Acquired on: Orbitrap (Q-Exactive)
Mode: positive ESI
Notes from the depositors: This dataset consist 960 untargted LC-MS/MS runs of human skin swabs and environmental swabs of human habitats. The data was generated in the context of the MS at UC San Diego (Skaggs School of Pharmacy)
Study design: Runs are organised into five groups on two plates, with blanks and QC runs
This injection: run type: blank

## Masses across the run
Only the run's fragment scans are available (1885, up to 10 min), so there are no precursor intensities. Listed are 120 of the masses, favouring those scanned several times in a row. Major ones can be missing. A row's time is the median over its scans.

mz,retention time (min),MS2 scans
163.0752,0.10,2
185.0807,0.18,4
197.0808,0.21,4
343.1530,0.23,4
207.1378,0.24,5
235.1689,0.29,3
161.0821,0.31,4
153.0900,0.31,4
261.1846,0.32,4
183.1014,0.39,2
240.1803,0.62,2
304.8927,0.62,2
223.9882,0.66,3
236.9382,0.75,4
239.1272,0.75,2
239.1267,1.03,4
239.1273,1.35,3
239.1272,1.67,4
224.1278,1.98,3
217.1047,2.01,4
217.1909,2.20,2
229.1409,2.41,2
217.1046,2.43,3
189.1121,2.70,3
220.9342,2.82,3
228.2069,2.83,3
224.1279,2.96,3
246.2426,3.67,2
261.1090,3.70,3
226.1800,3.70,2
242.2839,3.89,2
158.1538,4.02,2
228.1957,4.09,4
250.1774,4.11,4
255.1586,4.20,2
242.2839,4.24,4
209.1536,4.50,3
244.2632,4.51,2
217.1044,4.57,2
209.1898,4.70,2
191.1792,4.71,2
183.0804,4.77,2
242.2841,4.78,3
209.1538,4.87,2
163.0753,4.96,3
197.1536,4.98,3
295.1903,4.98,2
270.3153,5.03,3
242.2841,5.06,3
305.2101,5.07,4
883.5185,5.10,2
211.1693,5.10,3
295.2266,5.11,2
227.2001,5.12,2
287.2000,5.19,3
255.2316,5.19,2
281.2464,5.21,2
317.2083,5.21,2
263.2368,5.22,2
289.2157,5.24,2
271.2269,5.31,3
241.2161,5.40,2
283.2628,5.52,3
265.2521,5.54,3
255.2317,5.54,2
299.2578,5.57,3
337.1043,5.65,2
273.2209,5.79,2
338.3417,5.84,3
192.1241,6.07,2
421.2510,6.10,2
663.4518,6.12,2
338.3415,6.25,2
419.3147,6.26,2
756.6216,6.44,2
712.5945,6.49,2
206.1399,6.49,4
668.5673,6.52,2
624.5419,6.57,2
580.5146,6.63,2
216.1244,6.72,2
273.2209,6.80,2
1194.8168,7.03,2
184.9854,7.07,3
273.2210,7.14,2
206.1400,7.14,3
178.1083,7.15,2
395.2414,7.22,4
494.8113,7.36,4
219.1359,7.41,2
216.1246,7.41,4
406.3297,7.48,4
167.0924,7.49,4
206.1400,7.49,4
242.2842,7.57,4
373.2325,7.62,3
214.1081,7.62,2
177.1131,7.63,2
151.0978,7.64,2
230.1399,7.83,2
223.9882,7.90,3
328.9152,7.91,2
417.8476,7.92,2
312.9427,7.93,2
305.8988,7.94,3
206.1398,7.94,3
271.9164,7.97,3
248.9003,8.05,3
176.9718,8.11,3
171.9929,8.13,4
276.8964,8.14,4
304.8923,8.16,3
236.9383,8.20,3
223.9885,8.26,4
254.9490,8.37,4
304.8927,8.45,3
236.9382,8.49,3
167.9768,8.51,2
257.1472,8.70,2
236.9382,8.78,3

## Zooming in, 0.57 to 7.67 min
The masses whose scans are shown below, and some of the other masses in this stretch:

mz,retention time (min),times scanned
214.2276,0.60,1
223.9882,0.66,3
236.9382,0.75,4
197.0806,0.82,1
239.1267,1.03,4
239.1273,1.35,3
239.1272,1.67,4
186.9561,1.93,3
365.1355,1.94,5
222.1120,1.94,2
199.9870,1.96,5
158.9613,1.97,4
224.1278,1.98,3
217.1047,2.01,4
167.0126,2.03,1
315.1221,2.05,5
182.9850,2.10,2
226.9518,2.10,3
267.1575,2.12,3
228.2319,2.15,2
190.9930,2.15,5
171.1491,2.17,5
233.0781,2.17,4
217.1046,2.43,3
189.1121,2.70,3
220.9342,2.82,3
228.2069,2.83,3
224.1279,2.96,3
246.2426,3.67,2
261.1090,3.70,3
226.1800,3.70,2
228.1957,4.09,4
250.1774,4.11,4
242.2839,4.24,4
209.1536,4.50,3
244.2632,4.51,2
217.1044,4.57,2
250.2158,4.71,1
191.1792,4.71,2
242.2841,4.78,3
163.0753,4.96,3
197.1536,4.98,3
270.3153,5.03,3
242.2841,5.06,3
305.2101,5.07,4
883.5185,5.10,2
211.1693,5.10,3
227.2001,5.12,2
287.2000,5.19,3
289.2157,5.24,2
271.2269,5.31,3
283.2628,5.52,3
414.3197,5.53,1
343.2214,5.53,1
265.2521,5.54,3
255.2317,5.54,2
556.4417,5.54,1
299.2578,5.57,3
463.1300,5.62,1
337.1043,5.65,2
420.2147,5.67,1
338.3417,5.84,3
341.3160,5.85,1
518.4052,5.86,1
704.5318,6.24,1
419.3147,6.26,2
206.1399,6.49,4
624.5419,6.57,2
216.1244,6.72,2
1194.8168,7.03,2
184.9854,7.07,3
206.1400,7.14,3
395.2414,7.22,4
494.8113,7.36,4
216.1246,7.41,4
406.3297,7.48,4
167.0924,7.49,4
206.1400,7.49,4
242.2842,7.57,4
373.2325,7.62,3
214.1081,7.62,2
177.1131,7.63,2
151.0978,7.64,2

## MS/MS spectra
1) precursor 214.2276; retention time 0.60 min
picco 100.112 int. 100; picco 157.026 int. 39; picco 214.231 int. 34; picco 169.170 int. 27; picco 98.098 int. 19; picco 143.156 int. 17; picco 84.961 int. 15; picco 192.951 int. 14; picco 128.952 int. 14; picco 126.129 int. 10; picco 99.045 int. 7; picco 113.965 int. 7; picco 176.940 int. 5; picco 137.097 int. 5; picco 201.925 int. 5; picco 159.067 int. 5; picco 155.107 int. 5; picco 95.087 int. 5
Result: The ion is C12H28N3+. This ion alone may not settle the call.
Peak assignments: 98.098 C6H12N+ (C6H16N2 lost) | 100.112 C6H14N+ (C6H14N2 lost) | 126.129 C8H16N+ (C4H12N2 lost) | 169.170 C10H21N2+ (C2H7N lost)

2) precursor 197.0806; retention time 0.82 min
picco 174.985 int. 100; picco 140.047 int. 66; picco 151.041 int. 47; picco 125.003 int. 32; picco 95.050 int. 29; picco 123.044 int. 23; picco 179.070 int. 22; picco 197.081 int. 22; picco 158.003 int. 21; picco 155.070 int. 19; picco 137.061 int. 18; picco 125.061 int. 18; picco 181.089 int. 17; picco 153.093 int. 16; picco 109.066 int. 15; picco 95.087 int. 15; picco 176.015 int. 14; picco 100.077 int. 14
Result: The ion is C10H13O4+. Some main peaks are unassigned, so the spectrum may be mixed.

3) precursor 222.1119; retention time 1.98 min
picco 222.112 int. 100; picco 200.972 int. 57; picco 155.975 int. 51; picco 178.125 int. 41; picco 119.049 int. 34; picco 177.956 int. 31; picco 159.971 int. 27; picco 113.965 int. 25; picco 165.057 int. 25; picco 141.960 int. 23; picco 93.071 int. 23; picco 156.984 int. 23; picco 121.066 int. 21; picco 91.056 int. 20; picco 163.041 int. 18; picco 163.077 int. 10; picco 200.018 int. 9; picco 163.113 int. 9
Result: The ion is C12H16NO3+. This scan alone may not settle the call. Some main peaks are unassigned, so the spectrum may be mixed.

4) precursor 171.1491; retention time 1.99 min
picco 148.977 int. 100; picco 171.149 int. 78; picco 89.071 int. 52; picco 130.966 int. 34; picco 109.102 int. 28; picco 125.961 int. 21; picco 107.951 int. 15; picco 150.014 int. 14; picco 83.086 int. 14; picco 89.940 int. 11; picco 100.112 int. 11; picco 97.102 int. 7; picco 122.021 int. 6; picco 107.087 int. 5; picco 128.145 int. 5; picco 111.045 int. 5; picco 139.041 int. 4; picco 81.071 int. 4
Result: Best ion formula, uncertain: C9H19N2O+. Some main peaks are unassigned, so the spectrum may be mixed.

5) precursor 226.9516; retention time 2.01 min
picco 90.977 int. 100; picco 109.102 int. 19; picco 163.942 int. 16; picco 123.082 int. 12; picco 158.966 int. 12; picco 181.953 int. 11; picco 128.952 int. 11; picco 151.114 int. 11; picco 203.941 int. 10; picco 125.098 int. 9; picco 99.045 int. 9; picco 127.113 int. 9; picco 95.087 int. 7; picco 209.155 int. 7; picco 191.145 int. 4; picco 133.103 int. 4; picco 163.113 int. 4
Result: Reads as salt cluster ion. This scan alone may not settle the call.

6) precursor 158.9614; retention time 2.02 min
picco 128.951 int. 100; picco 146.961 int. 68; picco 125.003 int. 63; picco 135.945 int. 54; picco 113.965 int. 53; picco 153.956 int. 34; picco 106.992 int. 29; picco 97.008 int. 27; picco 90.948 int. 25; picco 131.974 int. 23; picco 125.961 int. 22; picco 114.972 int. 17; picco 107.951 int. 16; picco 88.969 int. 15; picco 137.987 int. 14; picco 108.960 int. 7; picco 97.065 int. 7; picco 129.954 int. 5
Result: Reads as salt cluster ion.

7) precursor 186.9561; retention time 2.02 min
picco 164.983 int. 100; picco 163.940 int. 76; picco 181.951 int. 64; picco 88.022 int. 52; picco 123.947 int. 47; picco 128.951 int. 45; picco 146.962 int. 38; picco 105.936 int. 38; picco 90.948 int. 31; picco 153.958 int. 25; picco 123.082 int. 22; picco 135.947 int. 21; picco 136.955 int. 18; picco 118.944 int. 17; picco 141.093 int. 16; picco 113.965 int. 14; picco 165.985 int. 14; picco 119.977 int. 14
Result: Reads as inorganic or metal-containing ion.

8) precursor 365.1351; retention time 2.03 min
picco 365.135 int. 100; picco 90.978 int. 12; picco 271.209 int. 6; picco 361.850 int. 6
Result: Best ion formula, uncertain: C20H22NaO5+. This ion alone may not settle the call.

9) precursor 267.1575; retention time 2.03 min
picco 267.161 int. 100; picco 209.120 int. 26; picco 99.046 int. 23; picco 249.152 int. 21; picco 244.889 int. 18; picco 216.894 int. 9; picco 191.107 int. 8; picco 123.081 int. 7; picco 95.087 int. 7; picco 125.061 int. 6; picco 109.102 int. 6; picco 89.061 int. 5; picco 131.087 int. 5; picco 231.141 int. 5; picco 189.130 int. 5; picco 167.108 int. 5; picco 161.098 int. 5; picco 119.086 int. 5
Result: The ion is C15H23O4+. This scan alone may not settle the call.

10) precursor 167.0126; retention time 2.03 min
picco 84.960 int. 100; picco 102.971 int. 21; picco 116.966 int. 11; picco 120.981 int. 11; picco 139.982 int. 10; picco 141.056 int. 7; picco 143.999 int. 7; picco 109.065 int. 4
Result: Reads as inorganic or metal-containing ion.

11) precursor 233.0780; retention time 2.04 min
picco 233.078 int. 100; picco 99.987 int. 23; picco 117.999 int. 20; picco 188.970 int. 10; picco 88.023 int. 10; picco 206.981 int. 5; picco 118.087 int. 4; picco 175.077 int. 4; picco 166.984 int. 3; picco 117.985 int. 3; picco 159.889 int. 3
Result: The ion is C11H14NaO4+. This ion alone may not settle the call.

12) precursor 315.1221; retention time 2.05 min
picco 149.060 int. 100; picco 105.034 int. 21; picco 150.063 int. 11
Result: Likely Diethylene glycol dibenzoate, O=C(OCCOCCOC(=O)c1ccccc1)c1ccccc1 or a close isomer (C18H18O5, [M+H]+).
Peak assignments: 105.034 C7H5O+ | 149.060 C9H9O2+ (C9H10O3 lost)
Structure candidates for C18H18O5 [M+H]+, most likely first: Diethylene glycol dibenzoate, O=C(OCCOCCOC(=O)c1ccccc1)c1ccccc1 (0.42) | something else (0.58)

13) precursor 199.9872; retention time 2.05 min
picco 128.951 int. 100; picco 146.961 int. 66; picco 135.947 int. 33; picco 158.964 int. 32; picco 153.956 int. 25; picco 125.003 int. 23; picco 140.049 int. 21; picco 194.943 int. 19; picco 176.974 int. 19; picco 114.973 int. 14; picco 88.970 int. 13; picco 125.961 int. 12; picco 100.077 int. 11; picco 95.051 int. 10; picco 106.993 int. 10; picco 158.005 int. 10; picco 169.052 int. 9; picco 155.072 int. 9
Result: Reads as inorganic or metal-containing ion.

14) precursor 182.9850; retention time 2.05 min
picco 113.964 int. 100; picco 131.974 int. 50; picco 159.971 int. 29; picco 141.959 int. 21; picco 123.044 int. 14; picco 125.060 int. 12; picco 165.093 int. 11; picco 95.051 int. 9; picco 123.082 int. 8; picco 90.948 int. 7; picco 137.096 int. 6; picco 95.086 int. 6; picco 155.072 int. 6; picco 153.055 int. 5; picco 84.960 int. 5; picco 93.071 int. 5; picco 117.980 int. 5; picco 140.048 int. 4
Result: Reads as iron adduct ion (FeC5H7N2O2+).

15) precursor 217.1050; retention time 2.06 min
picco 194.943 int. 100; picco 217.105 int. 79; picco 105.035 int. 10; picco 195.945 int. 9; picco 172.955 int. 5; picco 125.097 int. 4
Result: Reads as inorganic or metal-containing ion.

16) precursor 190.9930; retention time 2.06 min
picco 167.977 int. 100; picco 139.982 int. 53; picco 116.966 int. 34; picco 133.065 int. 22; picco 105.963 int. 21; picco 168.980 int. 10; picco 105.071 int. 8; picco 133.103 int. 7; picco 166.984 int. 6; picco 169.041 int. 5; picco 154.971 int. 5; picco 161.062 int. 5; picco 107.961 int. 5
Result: Reads as inorganic or metal-containing ion.

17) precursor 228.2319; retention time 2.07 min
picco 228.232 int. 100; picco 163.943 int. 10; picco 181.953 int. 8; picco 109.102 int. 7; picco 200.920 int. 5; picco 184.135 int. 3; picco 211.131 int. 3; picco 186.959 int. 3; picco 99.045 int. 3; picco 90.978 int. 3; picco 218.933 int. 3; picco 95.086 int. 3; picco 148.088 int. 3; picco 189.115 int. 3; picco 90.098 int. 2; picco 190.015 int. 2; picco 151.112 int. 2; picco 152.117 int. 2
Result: The ion is C14H30NO+. This scan alone may not settle the call.

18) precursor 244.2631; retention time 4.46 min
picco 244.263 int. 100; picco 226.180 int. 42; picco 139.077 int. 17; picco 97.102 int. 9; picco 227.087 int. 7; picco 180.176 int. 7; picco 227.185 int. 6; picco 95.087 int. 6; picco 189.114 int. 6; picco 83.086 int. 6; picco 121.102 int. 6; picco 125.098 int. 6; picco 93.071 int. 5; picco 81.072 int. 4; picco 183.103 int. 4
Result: The ion is C15H34NO+. This scan alone may not settle the call.

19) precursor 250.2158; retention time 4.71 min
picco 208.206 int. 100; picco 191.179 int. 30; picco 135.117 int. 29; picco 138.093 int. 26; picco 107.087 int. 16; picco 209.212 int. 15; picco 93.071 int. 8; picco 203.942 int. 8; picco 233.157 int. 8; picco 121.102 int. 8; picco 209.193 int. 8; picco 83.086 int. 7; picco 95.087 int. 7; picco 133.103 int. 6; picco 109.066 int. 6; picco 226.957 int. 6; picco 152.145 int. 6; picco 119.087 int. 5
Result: Best ion formula, uncertain: C16H28NO+. This ion alone may not settle the call.
Peak assignments: 83.086 C6H11+ (C10H17NO lost) | 95.087 C7H11+ (C9H17NO lost) | 119.087 C9H11+ (C7H17NO lost) | 121.102 C9H13+ (C7H15NO lost) | 135.117 C10H15+ (C6H13NO lost) | 152.145 C10H18N+ (C6H10O lost) | 191.179 C14H23+ (C2H5NO lost) | 208.206 C14H26N+ (C2H2O lost)

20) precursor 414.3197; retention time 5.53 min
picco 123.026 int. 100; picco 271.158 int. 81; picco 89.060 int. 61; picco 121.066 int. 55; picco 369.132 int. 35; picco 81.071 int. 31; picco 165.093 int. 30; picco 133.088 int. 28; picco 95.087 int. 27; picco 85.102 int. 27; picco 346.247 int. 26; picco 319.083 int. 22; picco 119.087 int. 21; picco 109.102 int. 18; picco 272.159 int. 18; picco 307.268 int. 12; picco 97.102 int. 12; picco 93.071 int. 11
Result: Best ion formula, uncertain: C23H44NO5+. This scan alone may not settle the call. Some main peaks are unassigned, so the spectrum may be mixed.

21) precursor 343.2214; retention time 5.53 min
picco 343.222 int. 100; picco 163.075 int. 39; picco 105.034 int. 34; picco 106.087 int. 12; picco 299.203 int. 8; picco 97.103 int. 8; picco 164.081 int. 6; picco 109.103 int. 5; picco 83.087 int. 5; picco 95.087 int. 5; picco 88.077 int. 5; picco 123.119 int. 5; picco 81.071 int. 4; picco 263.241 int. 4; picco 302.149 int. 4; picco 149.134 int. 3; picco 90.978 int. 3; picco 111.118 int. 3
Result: Best ion formula, uncertain: C17H31N2O5+. This scan alone may not settle the call.
Peak assignments: 105.034 C7H5O+ | 106.087 C4H12NO2+ | 111.118 C8H15+ | 149.134 C11H17+ (C6H14N2O5 lost) | 163.075 C10H11O2+ | 343.222 C17H31N2O5+ (precursor)

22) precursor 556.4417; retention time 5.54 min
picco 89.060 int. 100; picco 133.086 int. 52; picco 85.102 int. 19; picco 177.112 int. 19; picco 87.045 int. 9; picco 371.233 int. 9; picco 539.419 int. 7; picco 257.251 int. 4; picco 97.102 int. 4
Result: Tentatively Octaethylene glycol monododecyl ether, CCCCCCCCCCCCOCCOCCOCCOCCOCCOCCOCCOCCO or a related isomer (C28H58O9, [M+NH4]+).
Peak assignments: 85.102 C6H13+ | 87.045 C4H7O2+ | 89.060 C4H9O2+ | 97.102 C7H13+ | 133.086 C6H13O3+ | 177.112 C8H17O4+

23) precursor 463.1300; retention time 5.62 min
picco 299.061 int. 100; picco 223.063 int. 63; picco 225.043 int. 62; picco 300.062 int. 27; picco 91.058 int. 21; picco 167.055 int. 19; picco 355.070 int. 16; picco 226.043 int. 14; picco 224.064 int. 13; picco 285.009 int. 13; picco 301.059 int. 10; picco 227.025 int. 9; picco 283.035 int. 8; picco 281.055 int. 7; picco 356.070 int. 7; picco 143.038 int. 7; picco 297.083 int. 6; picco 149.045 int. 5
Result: Reads as siloxane background ion.

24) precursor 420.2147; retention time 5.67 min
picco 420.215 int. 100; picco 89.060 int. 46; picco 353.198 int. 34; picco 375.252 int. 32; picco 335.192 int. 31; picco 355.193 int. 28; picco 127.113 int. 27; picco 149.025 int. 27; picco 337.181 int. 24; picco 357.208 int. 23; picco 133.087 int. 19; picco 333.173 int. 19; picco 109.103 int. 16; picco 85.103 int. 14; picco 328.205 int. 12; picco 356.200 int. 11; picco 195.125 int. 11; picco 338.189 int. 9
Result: Tentatively Diethylamino hydroxybenzoyl hexyl benzoate, CCCCCCOC(=O)c1ccccc1C(=O)c1ccc(N(CC)CC)cc1O or a related isomer (C24H31NO4, [M+Na]+). This ion alone may not settle the call.
Peak assignments: 195.125 C11H17NO2+• | 328.205 C22H27NNa+ (C2H4O4 lost) | 333.173 C22H23NO2+• | 337.181 C22H25O3+ (C2H6NNaO lost) | 356.200 C23H27NNaO+ (CH2O2 + H2O lost) | 357.208 C22H29O4+ (C2H2NNa lost) | 420.215 C24H31NNaO4+ (precursor)

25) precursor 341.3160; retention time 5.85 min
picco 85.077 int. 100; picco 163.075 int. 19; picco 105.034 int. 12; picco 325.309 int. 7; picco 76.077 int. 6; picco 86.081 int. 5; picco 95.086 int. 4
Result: Likely formula C20H40N2O2 ([M+H]+, ion C20H41N2O2+).
Peak assignments: 85.077 C4H9N2+ | 95.086 C7H11+ | 105.034 C7H5O+
Structure candidates for C20H40N2O2 [M+H]+, most likely first: CCCCCCCCCCCCCCCC(=O)NCCCC(N)=O (in silico) (0.16) | something else (0.84)

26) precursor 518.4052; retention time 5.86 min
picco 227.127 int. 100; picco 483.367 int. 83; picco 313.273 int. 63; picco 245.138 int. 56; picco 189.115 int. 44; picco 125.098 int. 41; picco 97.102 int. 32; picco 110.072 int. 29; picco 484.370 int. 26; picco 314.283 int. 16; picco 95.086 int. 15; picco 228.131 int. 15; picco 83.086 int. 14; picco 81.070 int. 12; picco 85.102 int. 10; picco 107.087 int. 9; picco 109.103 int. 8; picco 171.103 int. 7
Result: The ion is C28H56NO7+. Class: Glycerolipids.
Peak assignments: 81.070 C6H9+ | 83.086 C6H11+ | 85.102 C6H13+ | 95.086 C7H11+ | 97.102 C7H13+ | 189.115 C12H15NO+• | 227.127 C12H19O4+ | 245.138 C12H21O5+ | 483.367 C28H51O6+ (H2O + NH3 lost)

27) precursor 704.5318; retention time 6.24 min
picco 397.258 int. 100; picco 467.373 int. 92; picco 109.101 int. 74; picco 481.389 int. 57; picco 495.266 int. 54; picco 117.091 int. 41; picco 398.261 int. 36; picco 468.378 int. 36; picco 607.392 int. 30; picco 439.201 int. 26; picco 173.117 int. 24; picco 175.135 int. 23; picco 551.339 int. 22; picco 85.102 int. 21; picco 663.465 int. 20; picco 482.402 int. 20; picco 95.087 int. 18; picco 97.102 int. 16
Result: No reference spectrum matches. No formula scored well. Small ions: 117.091 C6H13O2+, 109.101 C8H13+.

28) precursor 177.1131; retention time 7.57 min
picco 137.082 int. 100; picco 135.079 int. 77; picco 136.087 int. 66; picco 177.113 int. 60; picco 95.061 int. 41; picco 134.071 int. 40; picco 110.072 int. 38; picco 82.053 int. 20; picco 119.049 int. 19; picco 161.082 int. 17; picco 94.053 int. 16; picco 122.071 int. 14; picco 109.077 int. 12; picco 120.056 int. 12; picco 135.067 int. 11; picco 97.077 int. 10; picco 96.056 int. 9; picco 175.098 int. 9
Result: The ion is C9H13N4+. This scan alone may not settle the call.
Peak assignments: 94.053 C5H6N2+• | 95.061 C5H7N2+ (C4H6N2 lost) | 96.056 C4H6N3+ (C5H7N lost) | 97.077 C5H9N2+ (C4H4N2 lost) | 109.077 C6H9N2+ (C3H4N2 lost) | 110.072 C5H8N3+ (C4H5N lost) | 119.049 C6H5N3+• | 120.056 C6H6N3+ (C3H7N lost) | 122.071 C6H8N3+ (C3H5N lost) | 134.071 C7H8N3+ (C2H5N lost) | 135.067 C6H7N4+ (C3H6 lost) | 135.079 C7H9N3+• | 136.087 C7H10N3+ (C2H3N lost) | 137.082 C6H9N4+ (C3H4 lost) | 161.082 C8H9N4+ (CH4 lost) | 177.113 C9H13N4+ (precursor)

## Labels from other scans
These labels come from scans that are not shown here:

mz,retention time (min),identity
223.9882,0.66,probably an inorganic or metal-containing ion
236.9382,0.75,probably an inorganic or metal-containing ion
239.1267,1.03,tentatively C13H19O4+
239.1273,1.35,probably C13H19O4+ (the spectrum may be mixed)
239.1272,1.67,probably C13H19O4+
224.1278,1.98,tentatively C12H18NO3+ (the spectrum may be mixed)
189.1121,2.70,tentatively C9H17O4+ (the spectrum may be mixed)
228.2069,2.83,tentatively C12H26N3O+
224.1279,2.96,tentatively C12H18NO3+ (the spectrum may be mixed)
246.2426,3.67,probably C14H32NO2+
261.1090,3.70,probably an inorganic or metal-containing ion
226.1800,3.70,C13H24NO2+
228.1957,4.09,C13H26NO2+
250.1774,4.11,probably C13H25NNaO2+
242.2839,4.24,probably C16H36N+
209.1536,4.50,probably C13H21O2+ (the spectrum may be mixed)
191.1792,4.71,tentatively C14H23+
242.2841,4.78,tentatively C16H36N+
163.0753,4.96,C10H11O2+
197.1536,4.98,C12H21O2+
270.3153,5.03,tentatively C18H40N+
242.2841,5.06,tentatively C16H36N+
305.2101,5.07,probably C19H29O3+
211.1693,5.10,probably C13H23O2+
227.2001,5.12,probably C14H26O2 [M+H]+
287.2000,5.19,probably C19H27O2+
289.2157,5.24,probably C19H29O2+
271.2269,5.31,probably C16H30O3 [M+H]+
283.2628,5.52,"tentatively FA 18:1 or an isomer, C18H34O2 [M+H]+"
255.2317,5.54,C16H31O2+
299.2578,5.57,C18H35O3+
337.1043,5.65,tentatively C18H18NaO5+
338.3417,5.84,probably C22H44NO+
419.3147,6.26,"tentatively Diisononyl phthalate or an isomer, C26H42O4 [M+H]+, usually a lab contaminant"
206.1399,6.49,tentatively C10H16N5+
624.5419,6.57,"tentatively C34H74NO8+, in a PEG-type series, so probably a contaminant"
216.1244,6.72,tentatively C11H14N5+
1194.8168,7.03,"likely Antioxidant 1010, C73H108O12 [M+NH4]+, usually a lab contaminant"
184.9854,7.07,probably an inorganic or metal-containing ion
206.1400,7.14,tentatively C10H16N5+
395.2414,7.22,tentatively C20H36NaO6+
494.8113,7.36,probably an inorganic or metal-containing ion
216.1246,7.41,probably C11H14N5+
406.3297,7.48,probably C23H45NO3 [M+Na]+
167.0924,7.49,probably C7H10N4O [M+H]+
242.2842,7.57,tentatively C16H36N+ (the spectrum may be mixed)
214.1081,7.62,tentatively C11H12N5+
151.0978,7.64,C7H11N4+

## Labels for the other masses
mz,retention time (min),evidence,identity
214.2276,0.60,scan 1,probably C12H28N3+
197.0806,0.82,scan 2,probably C10H13O4+ (the spectrum may be mixed)
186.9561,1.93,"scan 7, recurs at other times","probably an inorganic or metal-containing ion (perhaps background, or a peak's tail)"
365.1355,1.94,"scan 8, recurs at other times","tentatively C20H22NaO5+ (perhaps background, or a peak's tail)"
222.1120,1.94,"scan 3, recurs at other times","probably C12H16NO3+ (the spectrum may be mixed) (perhaps background, or a peak's tail)"
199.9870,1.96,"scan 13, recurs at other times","probably an inorganic or metal-containing ion (perhaps background, or a peak's tail)"
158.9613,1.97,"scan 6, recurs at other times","probably a salt cluster ion (perhaps background, or a peak's tail)"
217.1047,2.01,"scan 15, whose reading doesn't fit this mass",no label
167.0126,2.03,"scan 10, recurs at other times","probably an inorganic or metal-containing ion (perhaps background, or a peak's tail)"
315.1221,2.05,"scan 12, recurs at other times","likely Diethylene glycol dibenzoate or an isomer, C18H18O5 [M+H]+, usually a lab contaminant (perhaps background, or a peak's tail)"
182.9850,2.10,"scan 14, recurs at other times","probably an iron adduct ion (perhaps background, or a peak's tail)"
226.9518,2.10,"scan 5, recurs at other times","probably a salt cluster ion (perhaps background, or a peak's tail)"
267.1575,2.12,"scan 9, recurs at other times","probably C15H23O4+ (perhaps background, or a peak's tail)"
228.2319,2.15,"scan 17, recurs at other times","probably C14H30NO+ (perhaps background, or a peak's tail)"
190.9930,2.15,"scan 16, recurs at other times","probably an inorganic or metal-containing ion (perhaps background, or a peak's tail)"
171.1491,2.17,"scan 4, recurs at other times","tentatively C9H19N2O+ (the spectrum may be mixed) (perhaps background, or a peak's tail)"
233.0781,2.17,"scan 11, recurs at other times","probably C11H14NaO4+ (perhaps background, or a peak's tail)"
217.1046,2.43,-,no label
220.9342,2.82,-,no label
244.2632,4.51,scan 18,probably C15H34NO+
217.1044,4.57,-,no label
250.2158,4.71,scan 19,tentatively C16H28NO+
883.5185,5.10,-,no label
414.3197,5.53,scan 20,tentatively C23H44NO5+ (the spectrum may be mixed)
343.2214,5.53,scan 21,tentatively C17H31N2O5+
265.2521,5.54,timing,probably [M+H-H2O]+ of the molecule that gives 283.2628 (tentatively FA 18:1 or an isomer)
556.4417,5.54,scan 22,"tentatively Octaethylene glycol monododecyl ether or an isomer, C28H58O9 [M+NH4]+, usually a lab contaminant"
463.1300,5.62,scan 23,probably a siloxane background ion
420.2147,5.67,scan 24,"tentatively Diethylamino hydroxybenzoyl hexyl benzoate or an isomer, C24H31NO4 [M+Na]+"
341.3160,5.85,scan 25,probably C20H40N2O2 [M+H]+
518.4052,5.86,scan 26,C28H56NO7+
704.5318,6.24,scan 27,no label
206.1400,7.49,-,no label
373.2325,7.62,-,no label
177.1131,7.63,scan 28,probably C9H13N4+

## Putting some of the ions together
- At 5.52 min, 2 masses probably come from one molecule, tentatively FA 18:1 or an isomer (C18H34O2): 283.2628 [M+H]+ and 265.2521 [M+H-H2O]+.